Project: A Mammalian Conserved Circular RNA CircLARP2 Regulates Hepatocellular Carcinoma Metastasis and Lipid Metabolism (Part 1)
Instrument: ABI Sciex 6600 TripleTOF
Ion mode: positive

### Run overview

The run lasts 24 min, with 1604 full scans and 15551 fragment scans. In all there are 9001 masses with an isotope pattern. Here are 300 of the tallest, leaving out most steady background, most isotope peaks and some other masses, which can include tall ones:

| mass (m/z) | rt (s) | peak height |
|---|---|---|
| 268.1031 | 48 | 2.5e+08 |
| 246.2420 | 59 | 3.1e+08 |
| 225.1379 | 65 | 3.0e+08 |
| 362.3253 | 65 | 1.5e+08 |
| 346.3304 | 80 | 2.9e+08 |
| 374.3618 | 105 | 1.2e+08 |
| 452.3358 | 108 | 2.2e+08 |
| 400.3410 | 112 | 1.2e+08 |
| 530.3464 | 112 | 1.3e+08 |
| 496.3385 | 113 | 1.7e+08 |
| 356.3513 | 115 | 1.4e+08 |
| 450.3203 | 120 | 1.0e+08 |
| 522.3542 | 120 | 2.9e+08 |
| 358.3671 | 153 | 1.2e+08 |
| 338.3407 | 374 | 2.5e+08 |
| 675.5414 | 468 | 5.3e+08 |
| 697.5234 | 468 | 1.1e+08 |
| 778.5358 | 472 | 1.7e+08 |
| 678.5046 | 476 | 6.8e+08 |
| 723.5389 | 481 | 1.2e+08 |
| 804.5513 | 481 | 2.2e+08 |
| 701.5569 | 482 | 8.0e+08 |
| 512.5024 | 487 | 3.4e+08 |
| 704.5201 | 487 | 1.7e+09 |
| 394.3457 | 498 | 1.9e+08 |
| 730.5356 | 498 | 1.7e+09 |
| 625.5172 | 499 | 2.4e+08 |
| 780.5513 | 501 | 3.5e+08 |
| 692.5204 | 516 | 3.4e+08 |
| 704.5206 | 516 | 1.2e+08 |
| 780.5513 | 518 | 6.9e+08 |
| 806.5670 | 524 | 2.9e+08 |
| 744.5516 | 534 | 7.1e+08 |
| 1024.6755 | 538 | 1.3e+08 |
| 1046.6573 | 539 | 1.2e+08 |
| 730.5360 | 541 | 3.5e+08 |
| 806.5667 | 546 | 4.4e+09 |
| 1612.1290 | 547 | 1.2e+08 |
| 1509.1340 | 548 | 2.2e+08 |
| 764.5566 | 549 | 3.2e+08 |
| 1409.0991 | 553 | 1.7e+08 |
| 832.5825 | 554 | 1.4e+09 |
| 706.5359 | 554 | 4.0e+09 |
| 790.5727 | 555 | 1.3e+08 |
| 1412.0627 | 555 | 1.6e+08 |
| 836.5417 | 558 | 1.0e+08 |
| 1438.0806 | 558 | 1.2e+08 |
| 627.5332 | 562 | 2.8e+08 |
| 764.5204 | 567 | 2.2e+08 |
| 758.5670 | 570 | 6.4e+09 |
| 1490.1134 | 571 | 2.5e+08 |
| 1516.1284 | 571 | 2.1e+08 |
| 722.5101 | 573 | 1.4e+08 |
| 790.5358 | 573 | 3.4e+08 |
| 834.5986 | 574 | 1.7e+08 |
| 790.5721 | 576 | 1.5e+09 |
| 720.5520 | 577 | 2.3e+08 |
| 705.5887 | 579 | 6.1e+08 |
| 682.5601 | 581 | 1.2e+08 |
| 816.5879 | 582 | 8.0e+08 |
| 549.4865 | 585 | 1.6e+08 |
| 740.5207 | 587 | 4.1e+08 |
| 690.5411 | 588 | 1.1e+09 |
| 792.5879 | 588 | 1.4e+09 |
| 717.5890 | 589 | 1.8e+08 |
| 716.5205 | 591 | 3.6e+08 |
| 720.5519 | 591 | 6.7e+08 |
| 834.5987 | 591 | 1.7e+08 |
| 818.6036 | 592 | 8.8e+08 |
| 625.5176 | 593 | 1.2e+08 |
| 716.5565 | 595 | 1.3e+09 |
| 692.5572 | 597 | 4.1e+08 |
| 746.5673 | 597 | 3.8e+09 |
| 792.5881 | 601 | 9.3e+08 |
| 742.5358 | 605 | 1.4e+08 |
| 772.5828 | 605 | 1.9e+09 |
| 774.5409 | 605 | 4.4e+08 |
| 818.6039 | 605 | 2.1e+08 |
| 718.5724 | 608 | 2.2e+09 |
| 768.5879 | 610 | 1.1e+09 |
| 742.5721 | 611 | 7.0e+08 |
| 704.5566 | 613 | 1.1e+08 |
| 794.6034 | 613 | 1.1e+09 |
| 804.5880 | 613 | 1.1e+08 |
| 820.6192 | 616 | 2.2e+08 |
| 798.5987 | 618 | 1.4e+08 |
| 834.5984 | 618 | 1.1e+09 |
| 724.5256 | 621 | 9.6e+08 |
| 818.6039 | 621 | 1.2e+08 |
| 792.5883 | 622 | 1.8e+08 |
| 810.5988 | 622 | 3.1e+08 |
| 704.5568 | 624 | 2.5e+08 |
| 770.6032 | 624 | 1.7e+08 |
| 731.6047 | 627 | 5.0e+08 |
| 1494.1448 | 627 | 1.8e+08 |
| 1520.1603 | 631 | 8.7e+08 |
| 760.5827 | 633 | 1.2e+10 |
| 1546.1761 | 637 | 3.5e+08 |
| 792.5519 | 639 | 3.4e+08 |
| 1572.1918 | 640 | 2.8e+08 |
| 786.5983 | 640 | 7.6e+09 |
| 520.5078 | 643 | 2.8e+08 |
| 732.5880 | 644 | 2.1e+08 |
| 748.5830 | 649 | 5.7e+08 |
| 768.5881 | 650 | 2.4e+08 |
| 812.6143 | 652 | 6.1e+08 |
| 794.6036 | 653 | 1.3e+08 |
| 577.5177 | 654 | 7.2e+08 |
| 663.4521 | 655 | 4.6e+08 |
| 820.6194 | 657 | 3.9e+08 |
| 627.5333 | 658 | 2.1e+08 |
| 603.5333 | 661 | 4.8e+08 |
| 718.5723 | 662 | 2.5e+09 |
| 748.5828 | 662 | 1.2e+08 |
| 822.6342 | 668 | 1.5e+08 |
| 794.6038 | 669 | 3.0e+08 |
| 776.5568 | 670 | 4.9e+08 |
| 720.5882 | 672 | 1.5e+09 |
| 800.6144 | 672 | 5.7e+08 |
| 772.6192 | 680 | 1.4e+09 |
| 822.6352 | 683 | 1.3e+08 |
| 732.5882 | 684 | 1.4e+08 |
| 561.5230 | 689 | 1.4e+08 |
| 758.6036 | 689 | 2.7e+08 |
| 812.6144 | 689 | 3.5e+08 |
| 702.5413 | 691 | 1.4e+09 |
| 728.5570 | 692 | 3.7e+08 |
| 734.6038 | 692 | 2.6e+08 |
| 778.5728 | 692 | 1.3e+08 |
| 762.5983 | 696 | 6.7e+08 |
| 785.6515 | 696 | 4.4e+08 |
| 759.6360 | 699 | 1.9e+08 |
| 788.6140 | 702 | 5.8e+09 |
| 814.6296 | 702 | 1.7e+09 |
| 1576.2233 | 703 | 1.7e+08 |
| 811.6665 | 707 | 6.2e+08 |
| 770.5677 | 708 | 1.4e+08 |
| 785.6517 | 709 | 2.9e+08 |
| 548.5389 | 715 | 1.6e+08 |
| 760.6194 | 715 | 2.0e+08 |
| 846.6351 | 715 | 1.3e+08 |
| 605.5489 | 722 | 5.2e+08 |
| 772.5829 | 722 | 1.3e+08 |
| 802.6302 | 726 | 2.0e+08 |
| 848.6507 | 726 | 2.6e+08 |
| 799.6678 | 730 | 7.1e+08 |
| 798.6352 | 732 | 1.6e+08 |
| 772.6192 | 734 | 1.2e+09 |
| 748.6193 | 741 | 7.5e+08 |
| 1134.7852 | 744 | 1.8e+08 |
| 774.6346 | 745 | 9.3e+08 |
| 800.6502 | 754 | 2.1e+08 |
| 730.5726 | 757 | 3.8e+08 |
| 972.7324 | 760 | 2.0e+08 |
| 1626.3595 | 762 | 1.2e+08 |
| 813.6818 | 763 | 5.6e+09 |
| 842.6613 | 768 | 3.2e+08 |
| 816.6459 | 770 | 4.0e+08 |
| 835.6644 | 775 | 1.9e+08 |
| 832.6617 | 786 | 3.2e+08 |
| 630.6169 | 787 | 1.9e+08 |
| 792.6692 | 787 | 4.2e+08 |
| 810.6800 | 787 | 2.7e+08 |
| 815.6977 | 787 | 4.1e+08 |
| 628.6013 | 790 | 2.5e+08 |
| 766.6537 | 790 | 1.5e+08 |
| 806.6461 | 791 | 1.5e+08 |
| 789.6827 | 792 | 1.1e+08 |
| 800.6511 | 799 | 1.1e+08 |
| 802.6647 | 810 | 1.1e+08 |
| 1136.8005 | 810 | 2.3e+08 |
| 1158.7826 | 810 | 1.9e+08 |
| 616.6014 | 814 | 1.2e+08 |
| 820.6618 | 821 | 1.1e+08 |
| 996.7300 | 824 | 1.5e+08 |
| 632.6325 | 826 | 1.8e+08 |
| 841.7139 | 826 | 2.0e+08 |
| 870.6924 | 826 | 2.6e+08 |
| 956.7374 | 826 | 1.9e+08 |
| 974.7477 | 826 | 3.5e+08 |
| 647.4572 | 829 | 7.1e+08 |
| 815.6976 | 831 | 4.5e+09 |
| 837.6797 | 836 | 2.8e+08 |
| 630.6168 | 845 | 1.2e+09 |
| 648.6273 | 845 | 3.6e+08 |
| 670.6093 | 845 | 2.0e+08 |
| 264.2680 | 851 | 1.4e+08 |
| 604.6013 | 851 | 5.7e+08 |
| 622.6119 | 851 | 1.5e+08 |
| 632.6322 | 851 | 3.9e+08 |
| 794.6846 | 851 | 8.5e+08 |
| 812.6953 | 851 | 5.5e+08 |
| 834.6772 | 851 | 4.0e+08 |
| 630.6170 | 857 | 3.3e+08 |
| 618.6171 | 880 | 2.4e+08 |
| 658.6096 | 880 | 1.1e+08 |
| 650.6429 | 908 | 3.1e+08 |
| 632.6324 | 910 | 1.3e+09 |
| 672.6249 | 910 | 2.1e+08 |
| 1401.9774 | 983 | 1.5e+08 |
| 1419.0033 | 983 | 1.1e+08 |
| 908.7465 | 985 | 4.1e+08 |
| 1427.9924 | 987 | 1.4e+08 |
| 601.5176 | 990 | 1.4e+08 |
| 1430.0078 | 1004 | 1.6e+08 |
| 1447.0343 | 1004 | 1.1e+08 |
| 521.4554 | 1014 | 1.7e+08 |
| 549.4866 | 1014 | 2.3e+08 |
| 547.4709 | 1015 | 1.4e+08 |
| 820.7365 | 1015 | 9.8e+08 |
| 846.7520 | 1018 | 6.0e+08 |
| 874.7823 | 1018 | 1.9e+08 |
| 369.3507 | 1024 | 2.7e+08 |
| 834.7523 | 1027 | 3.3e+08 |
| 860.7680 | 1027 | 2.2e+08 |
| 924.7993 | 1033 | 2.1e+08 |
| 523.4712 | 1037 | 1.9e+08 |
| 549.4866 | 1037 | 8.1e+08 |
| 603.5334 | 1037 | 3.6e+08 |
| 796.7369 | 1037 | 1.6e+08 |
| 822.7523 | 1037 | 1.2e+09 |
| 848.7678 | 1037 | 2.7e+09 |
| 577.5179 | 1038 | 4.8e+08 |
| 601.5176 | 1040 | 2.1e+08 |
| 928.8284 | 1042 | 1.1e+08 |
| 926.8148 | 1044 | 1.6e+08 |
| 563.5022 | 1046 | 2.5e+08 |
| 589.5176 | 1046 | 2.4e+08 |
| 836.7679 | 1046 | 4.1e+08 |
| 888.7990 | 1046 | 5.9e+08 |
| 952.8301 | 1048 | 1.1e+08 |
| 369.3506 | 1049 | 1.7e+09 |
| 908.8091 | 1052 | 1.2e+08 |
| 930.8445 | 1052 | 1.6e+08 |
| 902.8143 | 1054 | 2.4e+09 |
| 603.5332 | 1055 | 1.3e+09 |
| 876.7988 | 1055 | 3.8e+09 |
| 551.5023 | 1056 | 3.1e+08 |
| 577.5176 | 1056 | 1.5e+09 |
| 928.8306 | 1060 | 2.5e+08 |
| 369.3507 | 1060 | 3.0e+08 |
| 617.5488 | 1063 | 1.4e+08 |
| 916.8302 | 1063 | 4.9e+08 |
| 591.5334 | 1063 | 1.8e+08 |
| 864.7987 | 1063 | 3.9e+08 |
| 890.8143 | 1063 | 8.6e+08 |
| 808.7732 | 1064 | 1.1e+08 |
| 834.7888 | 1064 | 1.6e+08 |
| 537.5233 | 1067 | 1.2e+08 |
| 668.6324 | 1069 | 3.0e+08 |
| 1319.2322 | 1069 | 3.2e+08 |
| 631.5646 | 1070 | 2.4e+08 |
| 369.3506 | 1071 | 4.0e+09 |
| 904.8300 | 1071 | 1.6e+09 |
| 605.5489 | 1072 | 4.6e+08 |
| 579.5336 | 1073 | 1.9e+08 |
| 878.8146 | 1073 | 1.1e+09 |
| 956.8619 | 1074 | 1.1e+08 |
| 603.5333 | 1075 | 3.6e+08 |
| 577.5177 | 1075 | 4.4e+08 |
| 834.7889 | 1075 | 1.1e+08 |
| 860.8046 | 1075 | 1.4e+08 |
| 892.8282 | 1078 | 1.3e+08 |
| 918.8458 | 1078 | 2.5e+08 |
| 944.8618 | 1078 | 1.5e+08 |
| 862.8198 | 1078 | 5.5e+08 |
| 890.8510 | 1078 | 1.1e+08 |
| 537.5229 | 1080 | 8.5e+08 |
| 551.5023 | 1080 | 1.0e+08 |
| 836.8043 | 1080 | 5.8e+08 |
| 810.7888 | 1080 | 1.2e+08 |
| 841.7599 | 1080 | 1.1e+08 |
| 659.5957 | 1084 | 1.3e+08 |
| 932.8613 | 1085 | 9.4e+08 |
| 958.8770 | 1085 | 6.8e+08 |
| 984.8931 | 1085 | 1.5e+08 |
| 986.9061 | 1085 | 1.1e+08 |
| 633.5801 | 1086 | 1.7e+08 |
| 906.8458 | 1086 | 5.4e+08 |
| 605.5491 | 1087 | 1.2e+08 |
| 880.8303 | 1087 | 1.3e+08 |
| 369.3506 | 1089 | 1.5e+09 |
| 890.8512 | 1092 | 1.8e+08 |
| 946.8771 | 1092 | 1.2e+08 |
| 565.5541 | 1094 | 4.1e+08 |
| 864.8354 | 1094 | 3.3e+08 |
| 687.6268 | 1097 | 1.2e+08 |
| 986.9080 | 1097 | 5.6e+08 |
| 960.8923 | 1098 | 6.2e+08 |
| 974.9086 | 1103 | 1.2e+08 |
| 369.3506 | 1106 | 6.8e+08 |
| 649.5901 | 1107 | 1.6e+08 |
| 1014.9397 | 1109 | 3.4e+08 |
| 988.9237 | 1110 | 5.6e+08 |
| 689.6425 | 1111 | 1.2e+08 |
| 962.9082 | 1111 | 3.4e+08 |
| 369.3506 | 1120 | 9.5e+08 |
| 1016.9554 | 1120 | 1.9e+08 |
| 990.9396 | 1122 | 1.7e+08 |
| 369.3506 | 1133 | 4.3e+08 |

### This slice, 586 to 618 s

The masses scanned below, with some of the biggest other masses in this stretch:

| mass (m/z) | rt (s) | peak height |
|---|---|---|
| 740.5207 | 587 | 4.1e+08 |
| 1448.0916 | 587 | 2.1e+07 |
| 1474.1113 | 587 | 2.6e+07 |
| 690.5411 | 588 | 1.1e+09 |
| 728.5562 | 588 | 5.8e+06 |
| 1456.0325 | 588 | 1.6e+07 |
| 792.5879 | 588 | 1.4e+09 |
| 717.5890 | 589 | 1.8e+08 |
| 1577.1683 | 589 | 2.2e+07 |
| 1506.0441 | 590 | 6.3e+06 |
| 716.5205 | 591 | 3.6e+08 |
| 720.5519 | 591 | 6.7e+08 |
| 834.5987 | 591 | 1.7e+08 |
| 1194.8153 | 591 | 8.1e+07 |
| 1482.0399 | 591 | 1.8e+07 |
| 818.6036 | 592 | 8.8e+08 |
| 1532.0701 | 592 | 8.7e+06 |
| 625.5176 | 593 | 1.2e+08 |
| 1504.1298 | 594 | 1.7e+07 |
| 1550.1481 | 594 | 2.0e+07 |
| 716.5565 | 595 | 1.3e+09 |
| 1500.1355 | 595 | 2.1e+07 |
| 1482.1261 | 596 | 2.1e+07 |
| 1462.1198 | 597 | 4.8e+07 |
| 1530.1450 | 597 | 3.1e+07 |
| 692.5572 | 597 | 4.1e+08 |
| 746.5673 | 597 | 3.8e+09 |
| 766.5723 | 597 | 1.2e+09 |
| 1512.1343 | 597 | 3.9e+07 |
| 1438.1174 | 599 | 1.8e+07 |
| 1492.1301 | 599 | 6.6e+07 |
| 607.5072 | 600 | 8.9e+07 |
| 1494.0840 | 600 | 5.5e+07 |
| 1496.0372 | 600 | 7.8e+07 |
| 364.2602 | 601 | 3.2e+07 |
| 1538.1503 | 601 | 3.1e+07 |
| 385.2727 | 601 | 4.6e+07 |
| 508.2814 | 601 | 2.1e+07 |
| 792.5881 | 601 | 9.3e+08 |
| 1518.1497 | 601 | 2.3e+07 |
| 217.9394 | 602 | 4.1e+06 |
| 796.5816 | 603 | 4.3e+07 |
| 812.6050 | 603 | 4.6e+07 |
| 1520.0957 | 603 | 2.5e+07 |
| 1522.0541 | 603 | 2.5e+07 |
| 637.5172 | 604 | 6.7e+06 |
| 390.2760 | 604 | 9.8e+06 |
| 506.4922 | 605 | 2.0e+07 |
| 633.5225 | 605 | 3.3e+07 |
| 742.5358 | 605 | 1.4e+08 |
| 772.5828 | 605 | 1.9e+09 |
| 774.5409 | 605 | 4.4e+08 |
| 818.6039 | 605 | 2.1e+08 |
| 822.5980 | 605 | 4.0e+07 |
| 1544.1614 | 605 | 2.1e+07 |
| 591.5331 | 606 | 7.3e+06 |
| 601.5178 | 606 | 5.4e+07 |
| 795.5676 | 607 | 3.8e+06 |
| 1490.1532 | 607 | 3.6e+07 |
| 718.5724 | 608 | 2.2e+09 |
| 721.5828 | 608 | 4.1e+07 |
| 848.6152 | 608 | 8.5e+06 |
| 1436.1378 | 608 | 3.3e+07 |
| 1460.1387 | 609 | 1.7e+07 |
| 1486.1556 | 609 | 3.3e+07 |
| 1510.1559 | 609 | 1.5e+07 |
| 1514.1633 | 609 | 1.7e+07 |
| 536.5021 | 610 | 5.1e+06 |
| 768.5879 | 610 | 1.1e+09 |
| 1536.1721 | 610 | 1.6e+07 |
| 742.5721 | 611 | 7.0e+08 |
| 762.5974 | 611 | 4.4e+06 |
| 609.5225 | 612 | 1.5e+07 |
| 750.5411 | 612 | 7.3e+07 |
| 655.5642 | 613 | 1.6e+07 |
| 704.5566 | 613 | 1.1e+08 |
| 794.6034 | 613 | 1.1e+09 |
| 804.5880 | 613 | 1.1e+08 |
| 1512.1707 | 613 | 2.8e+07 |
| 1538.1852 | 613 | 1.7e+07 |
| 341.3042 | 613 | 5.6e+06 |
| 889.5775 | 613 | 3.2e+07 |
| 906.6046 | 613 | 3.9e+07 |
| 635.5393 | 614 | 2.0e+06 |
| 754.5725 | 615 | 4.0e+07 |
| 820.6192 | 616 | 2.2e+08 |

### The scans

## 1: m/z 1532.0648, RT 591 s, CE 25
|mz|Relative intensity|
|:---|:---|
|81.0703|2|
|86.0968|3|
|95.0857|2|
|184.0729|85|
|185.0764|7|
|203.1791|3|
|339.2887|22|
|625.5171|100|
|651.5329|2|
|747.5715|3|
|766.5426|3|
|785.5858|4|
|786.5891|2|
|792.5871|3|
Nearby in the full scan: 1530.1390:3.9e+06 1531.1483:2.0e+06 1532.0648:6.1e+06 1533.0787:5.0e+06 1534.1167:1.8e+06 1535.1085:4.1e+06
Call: Best ion formula, uncertain: C86H153N2O16P2+. Class: Glycerophospholipids. This ion alone may not settle the call.
Peak formulas, by exact mass: 339.2887: C21H39O3+ | 184.0729: C5H15NO4P+

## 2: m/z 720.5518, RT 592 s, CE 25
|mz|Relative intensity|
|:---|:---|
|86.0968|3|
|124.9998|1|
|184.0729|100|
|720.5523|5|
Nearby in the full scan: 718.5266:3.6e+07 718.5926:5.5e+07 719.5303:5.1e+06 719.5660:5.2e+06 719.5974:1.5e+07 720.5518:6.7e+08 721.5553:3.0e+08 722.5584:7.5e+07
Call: Composition C39H79NO8P+; not identified further. Class: Glycerophospholipids.
Peak formulas, by exact mass: 720.5523: C39H79NO8P+ (precursor) | 184.0729: C5H15NO4P+

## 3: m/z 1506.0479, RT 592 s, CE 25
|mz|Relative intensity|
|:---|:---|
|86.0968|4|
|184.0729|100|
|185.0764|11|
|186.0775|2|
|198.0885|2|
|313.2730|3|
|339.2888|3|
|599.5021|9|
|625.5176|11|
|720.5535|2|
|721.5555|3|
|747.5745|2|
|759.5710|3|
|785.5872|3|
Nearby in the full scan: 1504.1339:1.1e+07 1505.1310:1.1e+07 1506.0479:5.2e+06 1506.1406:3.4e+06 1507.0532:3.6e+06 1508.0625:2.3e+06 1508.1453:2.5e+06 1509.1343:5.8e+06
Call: Tentatively the lipid PE 36:3 (C41H76NO8P, [2M+Na]+). This ion alone may not settle the call.

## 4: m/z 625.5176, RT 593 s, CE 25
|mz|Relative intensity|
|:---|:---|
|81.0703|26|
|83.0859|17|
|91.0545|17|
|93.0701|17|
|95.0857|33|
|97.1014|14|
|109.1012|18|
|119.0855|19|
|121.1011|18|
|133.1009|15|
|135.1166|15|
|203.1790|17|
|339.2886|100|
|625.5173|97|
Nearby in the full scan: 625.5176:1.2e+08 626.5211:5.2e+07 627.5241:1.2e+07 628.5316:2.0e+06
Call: Composition C41H69O4+; not identified further.
Peak formulas, by exact mass: 625.5173: C41H69O4+ (precursor) | 339.2886: C21H39O3+ | 203.1790: C15H23+ | 135.1166: C10H15+ | 133.1009: C10H13+ | 121.1011: C9H13+ | 119.0855: C9H11+ | 109.1012: C8H13+ | 97.1014: C7H13+ | 95.0857: C7H11+ | 93.0701: C7H9+ | 91.0545: C7H7+ | 83.0859: C6H11+ | 81.0703: C6H9+

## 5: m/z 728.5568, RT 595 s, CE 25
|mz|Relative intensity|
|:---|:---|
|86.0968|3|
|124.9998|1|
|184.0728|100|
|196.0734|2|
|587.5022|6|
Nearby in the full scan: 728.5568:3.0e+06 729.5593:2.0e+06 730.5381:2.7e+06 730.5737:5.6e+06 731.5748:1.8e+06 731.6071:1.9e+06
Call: Composition C41H79NO7P+; not identified further. This ion alone may not settle the call.
Peak formulas, by exact mass: 587.5022: C38H67O4+ | 184.0728: C5H15NO4P+

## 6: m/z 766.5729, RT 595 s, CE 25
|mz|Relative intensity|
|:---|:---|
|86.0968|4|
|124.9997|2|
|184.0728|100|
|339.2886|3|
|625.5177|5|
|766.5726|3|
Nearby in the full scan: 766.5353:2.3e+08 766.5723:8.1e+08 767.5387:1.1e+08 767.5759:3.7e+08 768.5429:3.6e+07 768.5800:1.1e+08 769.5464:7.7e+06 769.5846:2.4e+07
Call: Lipid: PC O-36:5 (C44H80NO7P, [M+H]+).
Peak formulas, by exact mass: 766.5726: C44H81NO7P+ (precursor) | 184.0728: C5H15NO4P+

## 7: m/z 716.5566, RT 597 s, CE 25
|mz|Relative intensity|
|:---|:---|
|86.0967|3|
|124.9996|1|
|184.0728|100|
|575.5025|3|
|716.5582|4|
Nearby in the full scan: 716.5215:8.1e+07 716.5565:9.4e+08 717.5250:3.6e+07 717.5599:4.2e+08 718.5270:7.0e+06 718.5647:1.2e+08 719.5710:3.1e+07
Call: Likely formula C40H78NO7P ([M+H]+, ion C40H79NO7P+). Class: Glycerophospholipids.
Peak formulas, by exact mass: 716.5582: C40H79NO7P+ (precursor) | 184.0728: C5H15NO4P+

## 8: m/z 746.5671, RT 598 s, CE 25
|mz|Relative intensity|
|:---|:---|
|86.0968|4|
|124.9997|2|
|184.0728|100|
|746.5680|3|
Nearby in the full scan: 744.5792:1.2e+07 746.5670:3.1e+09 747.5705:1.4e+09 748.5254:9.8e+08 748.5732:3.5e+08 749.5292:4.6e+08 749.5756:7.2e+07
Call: Likely formula C41H80NO8P ([M+H]+, ion C41H81NO8P+).
Peak formulas, by exact mass: 746.5680: C41H81NO8P+ (precursor) | 184.0728: C5H15NO4P+

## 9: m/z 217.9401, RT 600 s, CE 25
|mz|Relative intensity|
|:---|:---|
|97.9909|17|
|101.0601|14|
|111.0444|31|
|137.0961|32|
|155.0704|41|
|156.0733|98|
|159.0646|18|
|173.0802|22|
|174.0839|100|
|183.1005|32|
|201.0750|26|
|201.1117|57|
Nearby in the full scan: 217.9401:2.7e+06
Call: Unknown.

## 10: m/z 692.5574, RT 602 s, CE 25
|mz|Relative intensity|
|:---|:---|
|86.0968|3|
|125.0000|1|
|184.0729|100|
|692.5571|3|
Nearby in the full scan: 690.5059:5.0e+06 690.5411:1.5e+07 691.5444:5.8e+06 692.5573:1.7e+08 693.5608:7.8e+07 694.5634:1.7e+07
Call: [M+H]+ of PC O-30:0, C38H78NO7P.
Peak formulas, by exact mass: 692.5571: C38H79NO7P+ (precursor) | 184.0729: C5H15NO4P+

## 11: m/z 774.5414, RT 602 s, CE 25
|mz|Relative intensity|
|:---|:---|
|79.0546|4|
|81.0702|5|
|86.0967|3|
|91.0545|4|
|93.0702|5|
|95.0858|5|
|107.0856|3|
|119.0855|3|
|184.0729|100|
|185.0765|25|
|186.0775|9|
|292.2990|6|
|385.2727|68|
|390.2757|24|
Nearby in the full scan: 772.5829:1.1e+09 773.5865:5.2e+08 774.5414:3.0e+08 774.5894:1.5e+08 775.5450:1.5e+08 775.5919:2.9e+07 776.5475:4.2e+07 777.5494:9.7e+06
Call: Composition C45H77NO7P+; not identified further. Class: Glycerophospholipids.
Peak formulas, by exact mass: 390.2757: C24H38O4+• | 184.0729: C5H15NO4P+ | 95.0858: C7H11+ | 93.0702: C7H9+ | 91.0545: C7H7+ | 81.0702: C6H9+

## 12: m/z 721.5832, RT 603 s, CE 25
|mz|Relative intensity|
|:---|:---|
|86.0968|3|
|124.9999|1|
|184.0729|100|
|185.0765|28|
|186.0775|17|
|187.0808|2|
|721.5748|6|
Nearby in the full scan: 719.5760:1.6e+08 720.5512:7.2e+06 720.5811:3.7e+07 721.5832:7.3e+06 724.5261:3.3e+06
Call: Likely formula C39H81N2O7P ([M+H]+, ion C39H82N2O7P+).
Peak formulas, by exact mass: 184.0729: C5H15NO4P+

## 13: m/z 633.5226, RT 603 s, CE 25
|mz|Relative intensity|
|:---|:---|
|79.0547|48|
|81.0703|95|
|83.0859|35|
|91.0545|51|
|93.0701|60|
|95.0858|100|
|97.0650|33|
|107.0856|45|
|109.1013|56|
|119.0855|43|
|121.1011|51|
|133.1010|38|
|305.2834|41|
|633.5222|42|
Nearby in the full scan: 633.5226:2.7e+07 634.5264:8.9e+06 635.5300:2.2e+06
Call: Best ion formula, uncertain: C43H69O3+.
Peak formulas, by exact mass: 633.5222: C43H69O3+ (precursor) | 305.2834: C21H37O+ | 133.1010: C10H13+ | 121.1011: C9H13+ | 119.0855: C9H11+ | 109.1013: C8H13+ | 107.0856: C8H11+ | 97.0650: C6H9O+ | 95.0858: C7H11+ | 93.0701: C7H9+ | 91.0545: C7H7+ | 83.0859: C6H11+ | 81.0703: C6H9+ | 79.0547: C6H7+

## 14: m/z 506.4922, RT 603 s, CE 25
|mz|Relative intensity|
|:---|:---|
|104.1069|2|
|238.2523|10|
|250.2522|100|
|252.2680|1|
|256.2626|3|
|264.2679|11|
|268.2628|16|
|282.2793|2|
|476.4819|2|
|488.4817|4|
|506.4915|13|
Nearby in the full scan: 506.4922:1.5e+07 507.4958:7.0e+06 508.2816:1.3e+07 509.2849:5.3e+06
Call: Likely formula C33H65NO3 ([M+H-H2O]+, ion C33H64NO2+). Class: Sphingolipids.
Peak formulas, by exact mass: 506.4915: C33H64NO2+ (precursor) | 268.2628: C17H34NO+ | 264.2679: C18H34N+ | 250.2522: C17H32N+ | 238.2523: C16H32N+

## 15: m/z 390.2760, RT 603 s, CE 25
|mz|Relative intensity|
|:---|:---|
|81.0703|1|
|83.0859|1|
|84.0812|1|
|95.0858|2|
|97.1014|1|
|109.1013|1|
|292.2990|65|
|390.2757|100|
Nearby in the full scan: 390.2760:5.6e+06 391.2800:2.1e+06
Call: Composition C20H41NO4P+; not identified further.

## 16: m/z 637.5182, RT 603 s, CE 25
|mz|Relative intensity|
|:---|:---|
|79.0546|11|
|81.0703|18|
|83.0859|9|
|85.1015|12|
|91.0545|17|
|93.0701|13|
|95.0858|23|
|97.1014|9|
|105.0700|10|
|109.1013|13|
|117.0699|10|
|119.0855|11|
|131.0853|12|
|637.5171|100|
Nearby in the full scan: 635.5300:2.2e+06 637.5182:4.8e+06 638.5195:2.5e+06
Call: Best ion formula, uncertain: C42H69O4+.
Peak formulas, by exact mass: 637.5171: C42H69O4+ (precursor) | 131.0853: C10H11+ | 119.0855: C9H11+ | 117.0699: C9H9+ | 109.1013: C8H13+ | 105.0700: C8H9+ | 97.1014: C7H13+ | 95.0858: C7H11+ | 93.0701: C7H9+ | 91.0545: C7H7+ | 85.1015: C6H13+ | 83.0859: C6H11+ | 81.0703: C6H9+ | 79.0546: C6H7+

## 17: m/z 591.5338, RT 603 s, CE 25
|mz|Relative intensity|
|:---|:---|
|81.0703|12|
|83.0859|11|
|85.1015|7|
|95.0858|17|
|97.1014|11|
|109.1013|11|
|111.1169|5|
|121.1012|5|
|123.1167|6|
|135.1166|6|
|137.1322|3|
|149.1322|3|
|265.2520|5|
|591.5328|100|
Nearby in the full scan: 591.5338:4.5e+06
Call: Likely formula C38H72O5 ([M+H-H2O]+, ion C38H71O4+).
Peak formulas, by exact mass: 591.5328: C38H71O4+ (precursor) | 265.2520: C18H33O+ | 149.1322: C11H17+ | 137.1322: C10H17+ | 135.1166: C10H15+ | 123.1167: C9H15+ | 121.1012: C9H13+ | 111.1169: C8H15+ | 109.1013: C8H13+ | 97.1014: C7H13+ | 95.0858: C7H11+ | 85.1015: C6H13+ | 83.0859: C6H11+ | 81.0703: C6H9+

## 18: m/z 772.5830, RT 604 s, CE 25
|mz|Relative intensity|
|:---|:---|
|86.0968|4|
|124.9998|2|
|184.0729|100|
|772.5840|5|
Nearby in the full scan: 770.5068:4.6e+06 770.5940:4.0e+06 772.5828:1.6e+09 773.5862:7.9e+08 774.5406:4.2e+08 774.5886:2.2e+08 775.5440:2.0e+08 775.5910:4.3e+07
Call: Likely formula C43H82NO8P ([M+H]+, ion C43H83NO8P+). Class: Glycerophospholipids.
Peak formulas, by exact mass: 772.5840: C43H83NO8P+ (precursor) | 184.0729: C5H15NO4P+

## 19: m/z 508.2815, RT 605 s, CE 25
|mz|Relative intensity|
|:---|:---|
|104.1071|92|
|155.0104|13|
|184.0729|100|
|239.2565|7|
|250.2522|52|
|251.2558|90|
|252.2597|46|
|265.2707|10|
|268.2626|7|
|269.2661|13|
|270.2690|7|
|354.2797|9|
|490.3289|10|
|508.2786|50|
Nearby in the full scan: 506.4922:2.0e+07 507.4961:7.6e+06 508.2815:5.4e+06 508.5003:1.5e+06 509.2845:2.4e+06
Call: Likely the lipid LPE 22:6 (C27H44NO7P, [M+H-H2O]+). A better scan would help confirm this.
Peak formulas, by exact mass: 508.2786: C27H43NO6P+ (precursor) | 354.2797: C24H36NO+ | 250.2522: C17H32N+ | 184.0729: C5H15NO4P+ | 155.0104: C3H8O5P+ | 104.1071: C5H14NO+

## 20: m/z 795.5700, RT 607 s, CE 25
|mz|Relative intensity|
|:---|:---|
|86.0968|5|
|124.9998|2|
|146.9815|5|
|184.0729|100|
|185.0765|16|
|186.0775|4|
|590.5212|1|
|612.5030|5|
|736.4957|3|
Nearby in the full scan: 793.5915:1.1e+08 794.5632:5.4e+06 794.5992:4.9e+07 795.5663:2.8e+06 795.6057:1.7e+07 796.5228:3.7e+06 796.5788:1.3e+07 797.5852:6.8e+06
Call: Best ion formula, uncertain: C45H81NO8P+. The spectrum may be mixed.

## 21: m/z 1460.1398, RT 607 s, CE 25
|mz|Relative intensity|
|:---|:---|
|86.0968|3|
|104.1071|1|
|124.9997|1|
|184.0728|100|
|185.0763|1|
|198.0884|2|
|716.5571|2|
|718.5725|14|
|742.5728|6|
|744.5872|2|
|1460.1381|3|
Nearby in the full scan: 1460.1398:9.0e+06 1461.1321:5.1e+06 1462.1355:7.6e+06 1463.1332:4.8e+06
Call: Best ion formula, uncertain: C82H161N2O14P2+.
Peak formulas, by exact mass: 1460.1381: C82H161N2O14P2+ (precursor) | 184.0728: C5H15NO4P+

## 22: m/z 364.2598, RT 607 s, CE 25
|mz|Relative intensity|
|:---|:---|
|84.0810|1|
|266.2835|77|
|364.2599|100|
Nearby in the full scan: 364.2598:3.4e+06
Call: Best ion formula, uncertain: C18H39NO4P+. Possibly formed in the source.
Peak formulas, by exact mass: 364.2599: C18H39NO4P+ (precursor) | 266.2835: C18H36N+ (H3PO4 lost)

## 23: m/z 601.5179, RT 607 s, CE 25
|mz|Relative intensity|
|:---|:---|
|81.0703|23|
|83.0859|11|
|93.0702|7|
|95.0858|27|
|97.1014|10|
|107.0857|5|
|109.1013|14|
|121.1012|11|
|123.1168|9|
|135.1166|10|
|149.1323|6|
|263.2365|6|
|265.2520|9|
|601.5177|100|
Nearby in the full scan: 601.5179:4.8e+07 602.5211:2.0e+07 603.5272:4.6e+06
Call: Composition C39H69O4+; not identified further. Class: Glycerolipids.
Peak formulas, by exact mass: 601.5177: C39H69O4+ (precursor) | 265.2520: C18H33O+ | 263.2365: C18H31O+ | 149.1323: C11H17+ | 135.1166: C10H15+ | 123.1168: C9H15+ | 121.1012: C9H13+ | 109.1013: C8H13+ | 107.0857: C8H11+ | 97.1014: C7H13+ | 95.0858: C7H11+ | 93.0702: C7H9+ | 83.0859: C6H11+ | 81.0703: C6H9+

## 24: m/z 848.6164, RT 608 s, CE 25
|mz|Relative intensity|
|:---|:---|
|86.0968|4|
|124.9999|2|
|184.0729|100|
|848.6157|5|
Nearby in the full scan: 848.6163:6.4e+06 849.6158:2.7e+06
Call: Likely formula C49H86NO8P ([M+H]+, ion C49H87NO8P+).
Peak formulas, by exact mass: 848.6157: C49H87NO8P+ (precursor) | 184.0729: C5H15NO4P+

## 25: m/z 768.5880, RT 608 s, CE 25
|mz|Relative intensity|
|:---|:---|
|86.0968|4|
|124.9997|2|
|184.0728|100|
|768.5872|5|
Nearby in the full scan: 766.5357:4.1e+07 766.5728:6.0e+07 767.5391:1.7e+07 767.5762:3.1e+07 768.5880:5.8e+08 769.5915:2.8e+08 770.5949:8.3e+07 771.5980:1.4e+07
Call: [M+H]+ of PC O-36:4, C44H82NO7P.
Peak formulas, by exact mass: 768.5872: C44H83NO7P+ (precursor) | 184.0728: C5H15NO4P+

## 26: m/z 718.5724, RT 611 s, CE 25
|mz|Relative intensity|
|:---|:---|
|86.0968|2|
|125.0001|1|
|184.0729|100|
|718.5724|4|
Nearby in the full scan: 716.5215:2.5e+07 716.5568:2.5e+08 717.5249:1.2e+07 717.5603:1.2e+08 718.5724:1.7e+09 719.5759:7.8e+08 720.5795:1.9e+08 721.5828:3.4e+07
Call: [M+H]+ of PC O-32:1, C40H80NO7P.
Peak formulas, by exact mass: 718.5724: C40H81NO7P+ (precursor) | 184.0729: C5H15NO4P+

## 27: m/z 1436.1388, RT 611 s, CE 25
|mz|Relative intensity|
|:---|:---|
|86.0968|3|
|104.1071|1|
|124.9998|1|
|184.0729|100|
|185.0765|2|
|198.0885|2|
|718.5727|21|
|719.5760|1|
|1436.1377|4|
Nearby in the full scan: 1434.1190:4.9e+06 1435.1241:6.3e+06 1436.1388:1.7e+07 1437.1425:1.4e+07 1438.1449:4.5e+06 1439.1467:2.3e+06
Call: Elutes with scan 26, and the two masses fit one molecule, C40H80NO7P, as [M+H]+ there and [2M+H]+ here. [2M+H]+ of PC O-32:1, C40H80NO7P. This ion alone may not settle the call.
Peak formulas, by exact mass: 1436.1377: C80H161N2O14P2+ (precursor) | 184.0729: C5H15NO4P+

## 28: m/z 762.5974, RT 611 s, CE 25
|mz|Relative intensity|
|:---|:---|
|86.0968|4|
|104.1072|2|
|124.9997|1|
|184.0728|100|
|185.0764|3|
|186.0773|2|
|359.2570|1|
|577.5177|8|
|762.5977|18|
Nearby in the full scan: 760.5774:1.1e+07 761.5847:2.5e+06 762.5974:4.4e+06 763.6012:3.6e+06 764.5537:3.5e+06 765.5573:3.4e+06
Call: Fragments are those of a phosphatidylcholine. Mass fits PC 34:0, C42H84NO8P, as [M+H]+. Sum composition; the individual chains are not resolved.
Peak formulas, by exact mass: 762.5977: C42H85NO8P+ (precursor) | 577.5177: C37H69O4+ | 184.0728: C5H15NO4P+

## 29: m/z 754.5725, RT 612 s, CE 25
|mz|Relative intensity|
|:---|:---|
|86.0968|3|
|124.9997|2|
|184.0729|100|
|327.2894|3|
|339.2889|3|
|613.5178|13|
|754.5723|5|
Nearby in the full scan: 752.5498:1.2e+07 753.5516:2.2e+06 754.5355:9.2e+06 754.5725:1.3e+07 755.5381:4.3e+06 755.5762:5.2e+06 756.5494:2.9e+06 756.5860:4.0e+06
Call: Composition C43H81NO7P+; not identified further.
Peak formulas, by exact mass: 754.5723: C43H81NO7P+ (precursor) | 613.5178: C40H69O4+ | 184.0729: C5H15NO4P+

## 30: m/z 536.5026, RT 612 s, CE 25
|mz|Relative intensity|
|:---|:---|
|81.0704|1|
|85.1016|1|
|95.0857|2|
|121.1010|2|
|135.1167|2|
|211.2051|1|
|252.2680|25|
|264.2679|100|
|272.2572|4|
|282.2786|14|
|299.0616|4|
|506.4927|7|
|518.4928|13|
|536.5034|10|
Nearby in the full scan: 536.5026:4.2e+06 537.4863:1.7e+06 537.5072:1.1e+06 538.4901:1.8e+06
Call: ceramide; Cer 18:1;O2/16:1; C34H65NO3; [M+H]+. Double-bond positions are not determined.
Peak formulas, by exact mass: 536.5034: C34H66NO3+ (precursor) | 518.4928: C34H64NO2+ (H2O lost) | 506.4927: C33H64NO2+ (CH2O lost) | 282.2786: C18H36NO+ | 264.2679: C18H34N+ | 252.2680: C17H34N+

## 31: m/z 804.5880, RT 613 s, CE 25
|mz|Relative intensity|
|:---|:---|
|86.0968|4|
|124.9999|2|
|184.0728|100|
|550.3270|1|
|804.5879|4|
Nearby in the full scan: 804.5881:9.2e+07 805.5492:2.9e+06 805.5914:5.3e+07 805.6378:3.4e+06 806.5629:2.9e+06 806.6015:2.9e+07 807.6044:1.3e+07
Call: Likely formula C47H82NO7P ([M+H]+, ion C47H83NO7P+). Class: Glycerophospholipids.
Peak formulas, by exact mass: 804.5879: C47H83NO7P+ (precursor) | 184.0728: C5H15NO4P+ | 86.0968: C5H12N+

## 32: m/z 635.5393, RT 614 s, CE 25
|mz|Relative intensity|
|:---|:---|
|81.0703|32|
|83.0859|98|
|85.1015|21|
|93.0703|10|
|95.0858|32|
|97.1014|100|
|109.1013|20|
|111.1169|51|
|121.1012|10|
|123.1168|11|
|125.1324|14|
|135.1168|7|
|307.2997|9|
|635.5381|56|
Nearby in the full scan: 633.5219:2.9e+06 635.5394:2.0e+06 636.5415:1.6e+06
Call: Candidate ion formulas, none certain: C43H71O3+ 0.67. Top candidate: [M+H]+ of C43H70O3. Assuming C43H71O3+: assigned product ions: 307.2997 C21H39O+, 135.1168 C10H15+, 125.1324 C9H17+, 123.1168 C9H15+, 121.1012 C9H13+, 111.1169 C8H15+, 109.1013 C8H13+, 97.1014 C7H13+, 95.0858 C7H11+, 93.0703 C7H9+, 85.1015 C6H13+, 83.0859 C6H11+, 81.0703 C6H9+.

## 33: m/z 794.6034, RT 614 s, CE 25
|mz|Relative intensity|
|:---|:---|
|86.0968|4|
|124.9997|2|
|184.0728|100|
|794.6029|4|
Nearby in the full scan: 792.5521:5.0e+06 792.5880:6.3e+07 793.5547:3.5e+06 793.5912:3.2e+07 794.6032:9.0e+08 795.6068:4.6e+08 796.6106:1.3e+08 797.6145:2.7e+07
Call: Likely formula C46H84NO7P ([M+H]+, ion C46H85NO7P+). Class: Glycerophospholipids.
Peak formulas, by exact mass: 794.6029: C46H85NO7P+ (precursor) | 184.0728: C5H15NO4P+

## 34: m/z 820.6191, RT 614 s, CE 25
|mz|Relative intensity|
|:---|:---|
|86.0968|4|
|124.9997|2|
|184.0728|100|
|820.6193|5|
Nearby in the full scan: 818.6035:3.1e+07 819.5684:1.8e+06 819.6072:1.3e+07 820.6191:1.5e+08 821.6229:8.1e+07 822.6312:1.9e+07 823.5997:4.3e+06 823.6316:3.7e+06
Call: Likely formula C48H86NO7P ([M+H]+, ion C48H87NO7P+).
Peak formulas, by exact mass: 820.6193: C48H87NO7P+ (precursor) | 184.0728: C5H15NO4P+

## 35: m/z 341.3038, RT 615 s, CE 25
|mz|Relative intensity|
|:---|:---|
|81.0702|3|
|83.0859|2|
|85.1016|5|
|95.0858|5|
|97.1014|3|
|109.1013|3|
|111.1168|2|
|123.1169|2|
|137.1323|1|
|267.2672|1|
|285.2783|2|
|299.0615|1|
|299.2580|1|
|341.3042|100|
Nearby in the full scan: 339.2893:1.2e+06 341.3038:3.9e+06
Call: Composition C21H41O3+; not identified further. Possibly formed in the source.
Peak formulas, by exact mass: 341.3042: C21H41O3+ (precursor) | 299.2580: C18H35O3+ (C3H6 lost) | 285.2783: C18H37O2+ (C3H4O lost) | 137.1323: C10H17+ | 123.1169: C9H15+ | 111.1168: C8H15+ | 109.1013: C8H13+ | 97.1014: C7H13+ | 95.0858: C7H11+ | 85.1016: C6H13+ | 83.0859: C6H11+ | 81.0702: C6H9+

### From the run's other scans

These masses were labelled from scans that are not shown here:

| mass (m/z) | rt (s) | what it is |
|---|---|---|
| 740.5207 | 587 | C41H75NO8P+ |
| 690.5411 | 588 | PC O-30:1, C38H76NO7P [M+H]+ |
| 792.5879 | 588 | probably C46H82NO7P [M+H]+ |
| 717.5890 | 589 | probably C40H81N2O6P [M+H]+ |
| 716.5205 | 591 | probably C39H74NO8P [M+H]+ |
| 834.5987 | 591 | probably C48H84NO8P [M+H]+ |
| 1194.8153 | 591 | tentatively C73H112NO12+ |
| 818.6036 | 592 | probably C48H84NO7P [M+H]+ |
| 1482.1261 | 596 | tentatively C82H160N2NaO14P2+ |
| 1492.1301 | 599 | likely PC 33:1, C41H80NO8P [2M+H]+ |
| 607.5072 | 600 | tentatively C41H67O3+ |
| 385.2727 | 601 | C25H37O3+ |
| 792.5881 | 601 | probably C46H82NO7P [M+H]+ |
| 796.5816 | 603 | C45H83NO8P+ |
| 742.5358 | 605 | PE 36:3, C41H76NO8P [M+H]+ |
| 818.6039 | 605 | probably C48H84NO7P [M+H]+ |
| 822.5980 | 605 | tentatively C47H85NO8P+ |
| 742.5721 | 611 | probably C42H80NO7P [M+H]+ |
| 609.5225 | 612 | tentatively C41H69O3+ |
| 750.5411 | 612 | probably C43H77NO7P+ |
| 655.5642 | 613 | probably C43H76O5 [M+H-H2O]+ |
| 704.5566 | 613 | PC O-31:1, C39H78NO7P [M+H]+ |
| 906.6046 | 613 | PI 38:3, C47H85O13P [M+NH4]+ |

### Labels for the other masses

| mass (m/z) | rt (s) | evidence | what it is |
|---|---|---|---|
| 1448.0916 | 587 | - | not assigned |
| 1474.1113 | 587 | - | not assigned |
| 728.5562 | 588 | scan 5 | probably C41H79NO7P+ |
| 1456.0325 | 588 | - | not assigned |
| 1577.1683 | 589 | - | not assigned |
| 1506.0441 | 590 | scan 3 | tentatively PE 36:3, C41H76NO8P [2M+Na]+ |
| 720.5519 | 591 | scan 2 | C39H79NO8P+ |
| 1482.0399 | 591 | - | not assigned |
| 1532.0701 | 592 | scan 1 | tentatively C86H153N2O16P2+ |
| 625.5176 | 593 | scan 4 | C41H69O4+ |
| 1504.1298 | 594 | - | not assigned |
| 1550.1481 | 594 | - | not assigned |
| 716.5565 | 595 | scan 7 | probably C40H78NO7P [M+H]+ |
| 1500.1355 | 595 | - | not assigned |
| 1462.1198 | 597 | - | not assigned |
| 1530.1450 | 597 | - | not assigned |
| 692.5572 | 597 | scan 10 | PC O-30:0, C38H78NO7P [M+H]+ |
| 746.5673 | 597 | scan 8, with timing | probably [M+H]+ of the molecule that gives 1492.1301 (likely PC 33:1) |
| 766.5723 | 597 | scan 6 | PC O-36:5, C44H80NO7P [M+H]+ |
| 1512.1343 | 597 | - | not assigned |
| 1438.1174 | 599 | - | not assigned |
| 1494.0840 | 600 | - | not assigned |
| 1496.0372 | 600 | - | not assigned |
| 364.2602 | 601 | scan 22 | tentatively C18H39NO4P+ |
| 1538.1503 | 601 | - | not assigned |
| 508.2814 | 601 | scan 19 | likely LPE 22:6, C27H44NO7P [M+H-H2O]+ |
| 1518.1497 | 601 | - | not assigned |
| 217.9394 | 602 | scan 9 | not assigned |
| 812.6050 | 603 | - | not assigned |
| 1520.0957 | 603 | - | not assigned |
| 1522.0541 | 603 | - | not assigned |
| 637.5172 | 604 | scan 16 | tentatively C42H69O4+ |
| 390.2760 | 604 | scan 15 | probably C20H41NO4P+ |
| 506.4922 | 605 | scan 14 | probably C33H65NO3 [M+H-H2O]+ |
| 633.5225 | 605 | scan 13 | tentatively C43H69O3+ |
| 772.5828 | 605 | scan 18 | probably C43H82NO8P [M+H]+ |
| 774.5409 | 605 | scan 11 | C45H77NO7P+ |
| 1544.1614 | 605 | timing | probably [2M+H]+ of the molecule that gives 772.5828 (C43H82NO8P) |
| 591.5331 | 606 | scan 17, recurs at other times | probably C38H72O5 [M+H-H2O]+ (perhaps background, or a peak's tail) |
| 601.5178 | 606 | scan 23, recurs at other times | C39H69O4+ (perhaps background, or a peak's tail) |
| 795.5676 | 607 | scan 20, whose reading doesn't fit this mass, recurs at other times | not assigned (perhaps background, or a peak's tail) |
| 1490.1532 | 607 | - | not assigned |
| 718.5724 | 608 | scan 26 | PC O-32:1, C40H80NO7P [M+H]+ |
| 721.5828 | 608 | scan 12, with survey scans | probably an isotope peak of 718.5724, and not the ion that its scan alone suggests |
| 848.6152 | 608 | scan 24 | probably C49H86NO8P [M+H]+ |
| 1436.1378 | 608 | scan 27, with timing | probably [2M+H]+ of the molecule that gives 718.5724 (PC O-32:1) |
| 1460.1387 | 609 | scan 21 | tentatively C82H161N2O14P2+ |
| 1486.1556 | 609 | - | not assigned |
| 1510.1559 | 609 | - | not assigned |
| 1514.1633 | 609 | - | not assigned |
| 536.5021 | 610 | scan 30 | Cer 18:1;O2/16:1, C34H65NO3 [M+H]+ |
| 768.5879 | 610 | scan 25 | PC O-36:4, C44H82NO7P [M+H]+ |
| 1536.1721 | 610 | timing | probably [2M+H]+ of the molecule that gives 768.5879 (PC O-36:4) |
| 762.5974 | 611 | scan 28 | PC 34:0, C42H84NO8P [M+H]+ |
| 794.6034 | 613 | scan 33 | probably C46H84NO7P [M+H]+ |
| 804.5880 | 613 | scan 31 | probably C47H82NO7P [M+H]+ |
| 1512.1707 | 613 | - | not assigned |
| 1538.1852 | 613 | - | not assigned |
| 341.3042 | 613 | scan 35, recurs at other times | C21H41O3+ (perhaps background, or a peak's tail) |
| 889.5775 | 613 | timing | probably [M+H]+ of the molecule that gives 906.6046 (PI 38:3) |
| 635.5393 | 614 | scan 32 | not assigned |
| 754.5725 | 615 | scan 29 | C43H81NO7P+ |
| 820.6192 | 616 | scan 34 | probably C48H86NO7P [M+H]+ |

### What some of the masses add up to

- At 599 s, 2 masses probably come from one molecule, likely PC 33:1 (C41H80NO8P): 1492.1301 [2M+H]+ and 746.5673 [M+H]+.
- At 605 s, 2 masses probably come from one molecule, C43H82NO8P: 772.5828 [M+H]+ and 1544.1614 [2M+H]+.
- At 608 s, 2 masses probably come from one molecule, PC O-32:1 (C40H80NO7P): 718.5724 [M+H]+ and 1436.1378 [2M+H]+.
- At 610 s, 2 masses probably come from one molecule, PC O-36:4 (C44H82NO7P): 768.5879 [M+H]+ and 1536.1721 [2M+H]+.
- At 613 s, 2 masses probably come from one molecule, PI 38:3 (C47H85O13P): 906.6046 [M+NH4]+ and 889.5775 [M+H]+.